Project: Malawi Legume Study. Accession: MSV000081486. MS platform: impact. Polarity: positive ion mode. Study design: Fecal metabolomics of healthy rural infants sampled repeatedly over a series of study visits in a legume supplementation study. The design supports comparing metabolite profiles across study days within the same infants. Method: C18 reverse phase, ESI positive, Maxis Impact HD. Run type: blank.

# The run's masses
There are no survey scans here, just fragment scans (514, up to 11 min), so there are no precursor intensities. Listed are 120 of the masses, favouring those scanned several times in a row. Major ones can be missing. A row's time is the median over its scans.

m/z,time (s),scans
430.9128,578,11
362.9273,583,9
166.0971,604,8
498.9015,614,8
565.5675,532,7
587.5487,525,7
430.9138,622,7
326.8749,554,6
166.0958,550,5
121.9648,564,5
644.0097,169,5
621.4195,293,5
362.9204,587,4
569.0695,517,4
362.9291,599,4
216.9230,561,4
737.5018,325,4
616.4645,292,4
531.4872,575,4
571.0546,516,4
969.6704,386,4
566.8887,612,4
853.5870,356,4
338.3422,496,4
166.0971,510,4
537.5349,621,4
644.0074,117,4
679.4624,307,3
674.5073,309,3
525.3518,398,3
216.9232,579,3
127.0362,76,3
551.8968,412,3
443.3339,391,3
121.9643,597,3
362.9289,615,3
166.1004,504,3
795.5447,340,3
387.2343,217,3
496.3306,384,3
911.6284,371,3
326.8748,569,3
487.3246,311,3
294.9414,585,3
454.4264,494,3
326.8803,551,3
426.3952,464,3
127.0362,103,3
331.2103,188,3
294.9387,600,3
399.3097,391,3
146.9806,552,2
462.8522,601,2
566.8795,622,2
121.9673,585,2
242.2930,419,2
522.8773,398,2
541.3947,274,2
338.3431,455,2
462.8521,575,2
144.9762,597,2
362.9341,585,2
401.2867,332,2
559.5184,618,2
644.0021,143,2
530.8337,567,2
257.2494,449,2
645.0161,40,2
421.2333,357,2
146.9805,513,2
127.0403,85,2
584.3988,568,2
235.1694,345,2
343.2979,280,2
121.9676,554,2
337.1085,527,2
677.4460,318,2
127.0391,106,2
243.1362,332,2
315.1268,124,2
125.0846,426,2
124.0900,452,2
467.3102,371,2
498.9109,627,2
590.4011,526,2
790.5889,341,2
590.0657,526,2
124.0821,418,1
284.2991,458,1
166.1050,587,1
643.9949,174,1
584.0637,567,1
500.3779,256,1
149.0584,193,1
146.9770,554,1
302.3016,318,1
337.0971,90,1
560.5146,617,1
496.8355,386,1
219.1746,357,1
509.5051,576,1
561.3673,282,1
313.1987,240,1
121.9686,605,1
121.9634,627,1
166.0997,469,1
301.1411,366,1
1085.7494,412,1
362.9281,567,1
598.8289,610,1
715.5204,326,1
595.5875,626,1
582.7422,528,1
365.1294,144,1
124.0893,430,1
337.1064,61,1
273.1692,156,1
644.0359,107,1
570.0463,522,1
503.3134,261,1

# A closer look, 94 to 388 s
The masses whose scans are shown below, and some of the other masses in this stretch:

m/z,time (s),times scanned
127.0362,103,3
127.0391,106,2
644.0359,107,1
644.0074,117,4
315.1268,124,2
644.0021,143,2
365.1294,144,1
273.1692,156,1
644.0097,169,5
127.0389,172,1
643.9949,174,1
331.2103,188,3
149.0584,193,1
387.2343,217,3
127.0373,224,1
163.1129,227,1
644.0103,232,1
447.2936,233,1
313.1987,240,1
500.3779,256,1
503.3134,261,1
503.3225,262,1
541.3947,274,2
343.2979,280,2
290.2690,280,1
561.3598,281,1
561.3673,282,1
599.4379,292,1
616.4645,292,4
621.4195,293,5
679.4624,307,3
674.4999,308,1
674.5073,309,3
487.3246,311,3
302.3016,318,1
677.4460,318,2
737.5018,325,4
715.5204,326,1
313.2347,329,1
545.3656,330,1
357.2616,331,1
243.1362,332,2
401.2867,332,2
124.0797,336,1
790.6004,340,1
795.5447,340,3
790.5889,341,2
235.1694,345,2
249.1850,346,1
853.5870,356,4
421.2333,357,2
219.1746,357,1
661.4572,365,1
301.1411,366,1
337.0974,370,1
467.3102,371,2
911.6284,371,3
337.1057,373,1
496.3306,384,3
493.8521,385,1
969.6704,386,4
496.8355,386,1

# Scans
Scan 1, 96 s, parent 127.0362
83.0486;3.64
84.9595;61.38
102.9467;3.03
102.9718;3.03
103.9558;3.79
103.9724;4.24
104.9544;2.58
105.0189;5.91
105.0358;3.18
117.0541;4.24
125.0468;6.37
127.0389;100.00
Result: Not annotated.

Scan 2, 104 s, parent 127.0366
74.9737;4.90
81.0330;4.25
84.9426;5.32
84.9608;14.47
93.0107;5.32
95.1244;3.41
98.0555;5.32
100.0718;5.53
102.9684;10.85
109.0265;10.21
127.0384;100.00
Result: Best ion formula, uncertain: C6H7O3+.

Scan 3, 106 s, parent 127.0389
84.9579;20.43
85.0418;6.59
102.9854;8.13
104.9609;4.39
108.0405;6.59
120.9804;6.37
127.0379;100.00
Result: Best ion formula, uncertain: C6H7O3+. The call may need more than this one scan.

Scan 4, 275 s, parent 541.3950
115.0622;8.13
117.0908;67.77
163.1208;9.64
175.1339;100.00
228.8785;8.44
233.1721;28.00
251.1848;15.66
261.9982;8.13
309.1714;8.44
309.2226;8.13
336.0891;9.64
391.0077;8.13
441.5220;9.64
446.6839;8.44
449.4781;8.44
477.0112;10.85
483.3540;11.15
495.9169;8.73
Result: [M+H]+ of C27H56O10, probably PPG (9), CC(O)COC(C)COC(C)COC(C)COC(C)COC(C)COC(C)COC(C)COC(C)CO. Estimated probability 0.83. Likely class: Organooxygen compounds.
Possible structures for C27H56O10 [M+H]+ (probability): PPG (9), CC(O)COC(C)COC(C)COC(C)COC(C)COC(C)COC(C)COC(C)COC(C)CO 0.83; not listed 0.17
Assigned peaks: 117.0908 C6H13O2+; 175.1339 C9H19O3+; 251.1848 C12H27O5+; 483.3540 C24H51O9+ (loss of C3H6O)

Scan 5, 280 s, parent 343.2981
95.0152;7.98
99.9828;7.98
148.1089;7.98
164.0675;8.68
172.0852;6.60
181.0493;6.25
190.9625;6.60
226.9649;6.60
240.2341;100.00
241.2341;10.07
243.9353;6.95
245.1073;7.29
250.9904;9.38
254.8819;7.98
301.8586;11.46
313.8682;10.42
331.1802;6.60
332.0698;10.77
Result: Ion formula C19H39N2O3+; adduct and structure open. Estimated probability 0.96. Likely class: Carboxylic acids and derivatives. A better scan would help confirm this.
Assigned peaks: 240.2341 C15H30NO+ (loss of C4H9NO2)

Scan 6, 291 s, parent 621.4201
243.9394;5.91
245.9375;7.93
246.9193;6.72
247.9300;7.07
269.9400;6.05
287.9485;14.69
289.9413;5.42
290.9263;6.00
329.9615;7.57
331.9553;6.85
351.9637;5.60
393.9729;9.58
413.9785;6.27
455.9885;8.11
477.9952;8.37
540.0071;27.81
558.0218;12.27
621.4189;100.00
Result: Ion formula C30H62NaO11+; adduct and structure open. This ion alone may not settle the call.

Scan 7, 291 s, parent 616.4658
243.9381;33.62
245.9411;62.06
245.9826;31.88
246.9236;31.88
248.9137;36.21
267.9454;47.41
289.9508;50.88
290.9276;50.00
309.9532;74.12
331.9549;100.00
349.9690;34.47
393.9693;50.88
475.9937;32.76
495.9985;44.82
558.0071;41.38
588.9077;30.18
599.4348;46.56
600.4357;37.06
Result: Ion formula C30H66NO11+; adduct and structure open. A better scan would help confirm this. Much of the strong signal is not assigned to this ion.

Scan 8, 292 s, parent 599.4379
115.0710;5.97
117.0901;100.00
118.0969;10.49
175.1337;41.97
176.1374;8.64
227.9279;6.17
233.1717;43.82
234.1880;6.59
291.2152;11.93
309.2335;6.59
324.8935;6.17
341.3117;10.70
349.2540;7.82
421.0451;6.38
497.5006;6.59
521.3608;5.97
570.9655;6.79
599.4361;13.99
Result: [M+H]+ of C30H62O11; best candidate, uncertain: PPG (10), CC(O)COC(C)COC(C)COC(C)COC(C)COC(C)COC(C)COC(C)COC(C)COC(C)CO. Estimated probability 0.52.
Possible structures for C30H62O11 [M+H]+ (probability): PPG (10), CC(O)COC(C)COC(C)COC(C)COC(C)COC(C)COC(C)COC(C)COC(C)COC(C)CO 0.52; CC(O)COC(C)COC(C)COC(C)COC(C)COCC(C)OCC(C)OCC(C)OCC(C)OCC(C)O 0.17; not listed 0.31
Assigned peaks: 117.0901 C6H13O2+; 175.1337 C9H19O3+; 291.2152 C15H31O5+; 599.4361 C30H63O11+ precursor

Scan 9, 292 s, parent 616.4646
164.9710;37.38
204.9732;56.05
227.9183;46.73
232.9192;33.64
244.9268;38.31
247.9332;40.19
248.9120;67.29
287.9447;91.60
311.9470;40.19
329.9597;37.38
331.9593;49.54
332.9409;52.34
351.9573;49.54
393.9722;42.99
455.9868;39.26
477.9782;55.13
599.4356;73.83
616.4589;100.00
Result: Elutes with scan 8, and the two masses fit one molecule, C30H62O11, as [M+H]+ there and [M+NH4]+ here. The ion is then C30H66NO11+.

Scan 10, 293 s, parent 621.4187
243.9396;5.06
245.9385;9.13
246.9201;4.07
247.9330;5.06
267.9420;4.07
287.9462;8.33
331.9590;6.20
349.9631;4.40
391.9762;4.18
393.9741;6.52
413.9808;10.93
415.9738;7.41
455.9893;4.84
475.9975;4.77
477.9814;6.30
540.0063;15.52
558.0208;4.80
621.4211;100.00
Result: Appears at about the same time as scan 8, and the two masses fit one molecule, C30H62O11, as [M+H]+ there and [M+Na]+ here. That would make the ion C30H62NaO11+.

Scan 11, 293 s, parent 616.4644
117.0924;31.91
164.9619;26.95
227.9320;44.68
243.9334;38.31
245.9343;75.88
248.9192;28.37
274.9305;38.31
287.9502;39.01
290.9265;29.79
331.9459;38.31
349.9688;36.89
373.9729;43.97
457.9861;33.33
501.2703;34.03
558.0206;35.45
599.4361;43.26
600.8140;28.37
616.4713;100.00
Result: Comes out with scan 8, and together they fit one molecule, C30H62O11, as [M+H]+ there and [M+NH4]+ here. From this scan alone: Neutral losses: NH3 to 599.4361.

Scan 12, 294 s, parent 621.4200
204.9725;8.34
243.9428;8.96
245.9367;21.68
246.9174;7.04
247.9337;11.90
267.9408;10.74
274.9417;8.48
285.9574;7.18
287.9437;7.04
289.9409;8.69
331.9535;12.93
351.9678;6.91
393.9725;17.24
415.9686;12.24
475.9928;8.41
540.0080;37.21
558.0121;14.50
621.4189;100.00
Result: Appears at about the same time as scan 8, and together they fit one molecule, C30H62O11, as [M+H]+ there and [M+Na]+ here. The ion is then C30H62NaO11+.

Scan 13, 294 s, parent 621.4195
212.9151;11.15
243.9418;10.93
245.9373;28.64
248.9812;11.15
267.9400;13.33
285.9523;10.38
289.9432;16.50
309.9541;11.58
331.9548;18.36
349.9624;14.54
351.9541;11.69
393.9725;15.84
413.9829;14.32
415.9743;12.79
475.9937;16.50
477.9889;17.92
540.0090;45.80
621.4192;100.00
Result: Appears at about the same time as scan 8, and together they fit one molecule, C30H62O11, as [M+H]+ there and [M+Na]+ here. That would make the ion C30H62NaO11+.

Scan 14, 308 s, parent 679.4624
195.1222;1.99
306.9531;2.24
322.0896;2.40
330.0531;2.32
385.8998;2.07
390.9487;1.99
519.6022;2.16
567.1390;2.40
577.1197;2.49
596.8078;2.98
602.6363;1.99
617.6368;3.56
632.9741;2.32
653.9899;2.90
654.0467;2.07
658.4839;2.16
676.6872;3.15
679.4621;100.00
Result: Best ion formula, uncertain: C33H68NaO12+. This ion alone may not settle the call.

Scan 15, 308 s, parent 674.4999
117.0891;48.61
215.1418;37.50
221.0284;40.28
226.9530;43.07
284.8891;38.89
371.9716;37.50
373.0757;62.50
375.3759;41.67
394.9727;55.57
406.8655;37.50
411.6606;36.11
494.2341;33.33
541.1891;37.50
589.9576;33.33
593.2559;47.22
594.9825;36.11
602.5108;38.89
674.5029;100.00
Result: Best ion formula, uncertain: C33H72NO12+. A better scan would help confirm this. Much of the strong signal is not assigned to this ion.

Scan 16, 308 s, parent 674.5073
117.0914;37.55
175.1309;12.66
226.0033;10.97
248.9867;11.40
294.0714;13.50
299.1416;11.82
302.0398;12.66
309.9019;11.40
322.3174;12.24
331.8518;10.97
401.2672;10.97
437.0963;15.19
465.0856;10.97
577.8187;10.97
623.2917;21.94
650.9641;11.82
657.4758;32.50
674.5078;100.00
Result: Best ion formula, uncertain: C33H72NO12+. A better scan would help confirm this.

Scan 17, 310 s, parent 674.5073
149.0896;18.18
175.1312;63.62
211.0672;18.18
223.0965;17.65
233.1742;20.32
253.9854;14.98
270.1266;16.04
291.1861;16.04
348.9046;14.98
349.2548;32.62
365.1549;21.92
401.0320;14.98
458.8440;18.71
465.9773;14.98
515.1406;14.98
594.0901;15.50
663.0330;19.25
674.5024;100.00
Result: Best ion formula, uncertain: C33H72NO12+. A better scan would help confirm this. Much of the strong signal is not assigned to this ion.

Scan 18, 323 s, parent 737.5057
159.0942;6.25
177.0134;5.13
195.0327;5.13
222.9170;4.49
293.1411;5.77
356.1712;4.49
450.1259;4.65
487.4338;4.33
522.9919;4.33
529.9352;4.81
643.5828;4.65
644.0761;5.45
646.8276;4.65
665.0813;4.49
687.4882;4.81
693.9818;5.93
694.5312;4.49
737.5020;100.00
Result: Best ion formula, uncertain: C36H74NaO13+. This ion alone may not settle the call.

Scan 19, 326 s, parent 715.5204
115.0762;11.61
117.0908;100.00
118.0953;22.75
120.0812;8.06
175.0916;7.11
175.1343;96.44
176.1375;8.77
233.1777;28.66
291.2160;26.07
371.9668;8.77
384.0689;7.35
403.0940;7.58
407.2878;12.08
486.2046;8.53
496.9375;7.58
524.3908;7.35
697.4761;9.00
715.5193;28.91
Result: [M+H]+ of C36H74O13; best candidate, uncertain: PPG (12), CC(O)COC(C)COC(C)COC(C)COC(C)COC(C)COC(C)COC(C)COC(C)COC(C)COC(C)COC(C)CO. Estimated probability 0.58.
Possible structures for C36H74O13 [M+H]+ (probability): PPG (12), CC(O)COC(C)COC(C)COC(C)COC(C)COC(C)COC(C)COC(C)COC(C)COC(C)COC(C)COC(C)CO 0.58; not listed 0.42
Assigned peaks: 115.0762 C6H11O2+; 117.0908 C6H13O2+; 175.1343 C9H19O3+; 291.2160 C15H31O5+; 715.5193 C36H75O13+ precursor

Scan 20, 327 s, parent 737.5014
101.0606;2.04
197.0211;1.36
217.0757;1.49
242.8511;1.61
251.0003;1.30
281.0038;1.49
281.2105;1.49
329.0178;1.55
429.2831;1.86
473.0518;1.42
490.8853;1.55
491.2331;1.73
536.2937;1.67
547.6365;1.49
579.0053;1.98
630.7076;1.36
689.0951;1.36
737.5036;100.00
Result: Appears at about the same time as scan 19, and the two masses fit one molecule, C36H74O13, as [M+H]+ there and [M+Na]+ here. That would make the ion C36H74NaO13+.

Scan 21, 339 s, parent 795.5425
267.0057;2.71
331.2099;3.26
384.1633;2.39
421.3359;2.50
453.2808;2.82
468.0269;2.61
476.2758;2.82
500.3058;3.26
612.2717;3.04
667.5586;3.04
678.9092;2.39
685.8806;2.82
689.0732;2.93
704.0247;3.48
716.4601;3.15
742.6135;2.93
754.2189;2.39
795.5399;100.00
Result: Best ion formula, uncertain: C39H80NaO14+. This ion alone may not settle the call.

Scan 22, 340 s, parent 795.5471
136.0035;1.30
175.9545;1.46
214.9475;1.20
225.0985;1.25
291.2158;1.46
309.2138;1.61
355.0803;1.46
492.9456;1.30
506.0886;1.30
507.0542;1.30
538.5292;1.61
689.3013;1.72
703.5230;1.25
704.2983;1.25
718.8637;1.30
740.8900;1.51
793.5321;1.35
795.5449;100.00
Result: Best ion formula, uncertain: C39H80NaO14+. This ion alone may not settle the call.

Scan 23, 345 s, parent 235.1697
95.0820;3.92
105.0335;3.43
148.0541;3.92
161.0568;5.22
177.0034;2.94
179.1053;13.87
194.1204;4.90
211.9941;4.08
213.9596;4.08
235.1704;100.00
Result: Best ion formula, uncertain: C15H23O2+.

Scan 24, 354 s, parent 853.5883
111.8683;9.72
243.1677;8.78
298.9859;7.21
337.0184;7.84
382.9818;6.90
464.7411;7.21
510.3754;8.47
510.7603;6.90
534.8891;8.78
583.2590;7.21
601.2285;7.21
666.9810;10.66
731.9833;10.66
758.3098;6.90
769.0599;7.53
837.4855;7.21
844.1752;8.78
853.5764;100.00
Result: Best ion formula, uncertain: C42H86NaO15+. This ion alone may not settle the call.

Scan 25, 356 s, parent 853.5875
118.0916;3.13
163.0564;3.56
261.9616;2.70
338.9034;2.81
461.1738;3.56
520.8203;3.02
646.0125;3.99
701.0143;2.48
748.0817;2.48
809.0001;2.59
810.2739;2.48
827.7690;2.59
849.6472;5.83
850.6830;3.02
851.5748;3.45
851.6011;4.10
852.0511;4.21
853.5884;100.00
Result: Ion formula C42H86NaO15+; adduct and structure open. This ion alone may not settle the call.

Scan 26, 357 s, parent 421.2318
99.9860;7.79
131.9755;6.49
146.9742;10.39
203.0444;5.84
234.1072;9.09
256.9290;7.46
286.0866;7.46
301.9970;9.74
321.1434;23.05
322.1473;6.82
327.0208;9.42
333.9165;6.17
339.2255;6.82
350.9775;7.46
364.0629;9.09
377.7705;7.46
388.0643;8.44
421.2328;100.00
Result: [M+Na]+ of C18H39O7P, probably Tri(butoxyethyl)phosphate, CCCCOCCOP(=O)(OCCOCCCC)OCCOCCCC.

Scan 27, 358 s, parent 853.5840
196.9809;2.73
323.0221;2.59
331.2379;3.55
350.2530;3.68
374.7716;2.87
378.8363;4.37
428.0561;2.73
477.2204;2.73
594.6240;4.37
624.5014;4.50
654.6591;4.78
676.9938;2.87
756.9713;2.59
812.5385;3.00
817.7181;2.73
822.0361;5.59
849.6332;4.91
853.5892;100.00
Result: Ion formula C42H86NaO15+; adduct and structure open. This ion alone may not settle the call.

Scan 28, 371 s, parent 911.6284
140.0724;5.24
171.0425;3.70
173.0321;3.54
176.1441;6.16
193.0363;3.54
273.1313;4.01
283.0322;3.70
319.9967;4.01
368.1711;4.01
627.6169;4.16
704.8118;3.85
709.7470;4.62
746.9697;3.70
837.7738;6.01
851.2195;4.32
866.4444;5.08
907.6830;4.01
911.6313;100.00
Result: Ion formula C45H92NaO16+; adduct and structure open. This ion alone may not settle the call.

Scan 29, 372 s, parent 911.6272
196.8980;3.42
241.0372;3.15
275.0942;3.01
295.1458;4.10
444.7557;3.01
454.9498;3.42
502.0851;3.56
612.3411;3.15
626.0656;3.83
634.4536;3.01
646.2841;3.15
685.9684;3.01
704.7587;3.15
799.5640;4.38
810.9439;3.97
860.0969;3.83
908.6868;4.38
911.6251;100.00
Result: Ion formula C45H92NaO16+; adduct and structure open. This ion alone may not settle the call.

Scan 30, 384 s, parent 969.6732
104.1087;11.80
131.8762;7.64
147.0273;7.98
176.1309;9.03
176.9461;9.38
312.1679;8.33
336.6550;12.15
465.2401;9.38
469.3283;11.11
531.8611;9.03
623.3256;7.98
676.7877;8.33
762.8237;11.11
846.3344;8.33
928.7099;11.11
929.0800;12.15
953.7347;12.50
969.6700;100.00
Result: Ion formula C48H98NaO17+; adduct and structure open. This ion alone may not settle the call.

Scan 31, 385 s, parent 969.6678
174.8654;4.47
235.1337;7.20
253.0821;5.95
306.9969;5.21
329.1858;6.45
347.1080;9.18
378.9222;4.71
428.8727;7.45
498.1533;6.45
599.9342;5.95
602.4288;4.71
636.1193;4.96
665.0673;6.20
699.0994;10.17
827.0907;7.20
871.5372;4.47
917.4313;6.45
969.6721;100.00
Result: Ion formula C48H98NaO17+; adduct and structure open. This ion alone may not settle the call.

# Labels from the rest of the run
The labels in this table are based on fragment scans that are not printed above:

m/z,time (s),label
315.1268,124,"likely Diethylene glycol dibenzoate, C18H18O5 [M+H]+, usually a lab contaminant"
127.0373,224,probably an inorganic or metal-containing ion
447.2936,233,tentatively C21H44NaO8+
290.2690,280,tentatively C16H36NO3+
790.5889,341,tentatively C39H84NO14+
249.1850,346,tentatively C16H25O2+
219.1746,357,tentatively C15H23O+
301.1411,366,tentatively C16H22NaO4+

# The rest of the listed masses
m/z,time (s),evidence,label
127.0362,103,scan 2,tentatively C6H7O3+
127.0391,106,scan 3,tentatively C6H7O3+
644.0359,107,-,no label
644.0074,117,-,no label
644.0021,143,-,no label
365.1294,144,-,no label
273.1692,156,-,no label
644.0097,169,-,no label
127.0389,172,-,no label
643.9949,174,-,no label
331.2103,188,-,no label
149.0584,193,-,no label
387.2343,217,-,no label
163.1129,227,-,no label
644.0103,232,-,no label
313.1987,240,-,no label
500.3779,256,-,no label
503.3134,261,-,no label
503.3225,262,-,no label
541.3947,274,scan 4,"likely PPG (9), C27H56O10 [M+H]+, usually a lab contaminant"
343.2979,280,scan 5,probably C19H39N2O3+
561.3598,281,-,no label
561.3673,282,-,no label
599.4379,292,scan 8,"tentatively PPG (10), C30H62O11 [M+H]+, usually a lab contaminant"
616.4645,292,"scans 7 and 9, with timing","probably [M+NH4]+ of the molecule that gives 599.4379 (tentatively PPG (10)), usually a lab contaminant"
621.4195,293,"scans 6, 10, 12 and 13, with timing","probably [M+Na]+ of the molecule that gives 599.4379 (tentatively PPG (10)), usually a lab contaminant"
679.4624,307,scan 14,tentatively C33H68NaO12+
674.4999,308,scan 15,tentatively C33H72NO12+ (the spectrum may be mixed)
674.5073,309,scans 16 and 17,tentatively C33H72NO12+
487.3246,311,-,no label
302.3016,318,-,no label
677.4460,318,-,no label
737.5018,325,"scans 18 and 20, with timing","probably [M+Na]+ of the molecule that gives 715.5204 (tentatively PPG (12)), usually a lab contaminant"
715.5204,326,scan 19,"tentatively PPG (12), C36H74O13 [M+H]+, usually a lab contaminant"
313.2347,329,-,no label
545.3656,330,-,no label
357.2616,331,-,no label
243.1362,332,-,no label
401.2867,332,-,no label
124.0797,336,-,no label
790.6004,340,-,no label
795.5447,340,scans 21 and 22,tentatively C39H80NaO14+
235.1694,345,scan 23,tentatively C15H23O2+
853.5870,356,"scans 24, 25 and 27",tentatively C42H86NaO15+
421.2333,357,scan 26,"likely Tri(butoxyethyl)phosphate, C18H39O7P [M+Na]+, usually a lab contaminant"
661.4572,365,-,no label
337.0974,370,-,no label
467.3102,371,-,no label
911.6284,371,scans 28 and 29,probably C45H92NaO16+
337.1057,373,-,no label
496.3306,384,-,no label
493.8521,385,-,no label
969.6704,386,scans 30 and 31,probably C48H98NaO17+
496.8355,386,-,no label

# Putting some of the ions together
- At 292 s, 3 masses probably come from one molecule, tentatively PPG (10) (C30H62O11), usually a lab contaminant: 599.4379 [M+H]+, 621.4195 [M+Na]+ and 616.4645 [M+NH4]+.
- At 326 s, 2 masses probably come from one molecule, tentatively PPG (12) (C36H74O13), usually a lab contaminant: 715.5204 [M+H]+ and 737.5018 [M+Na]+.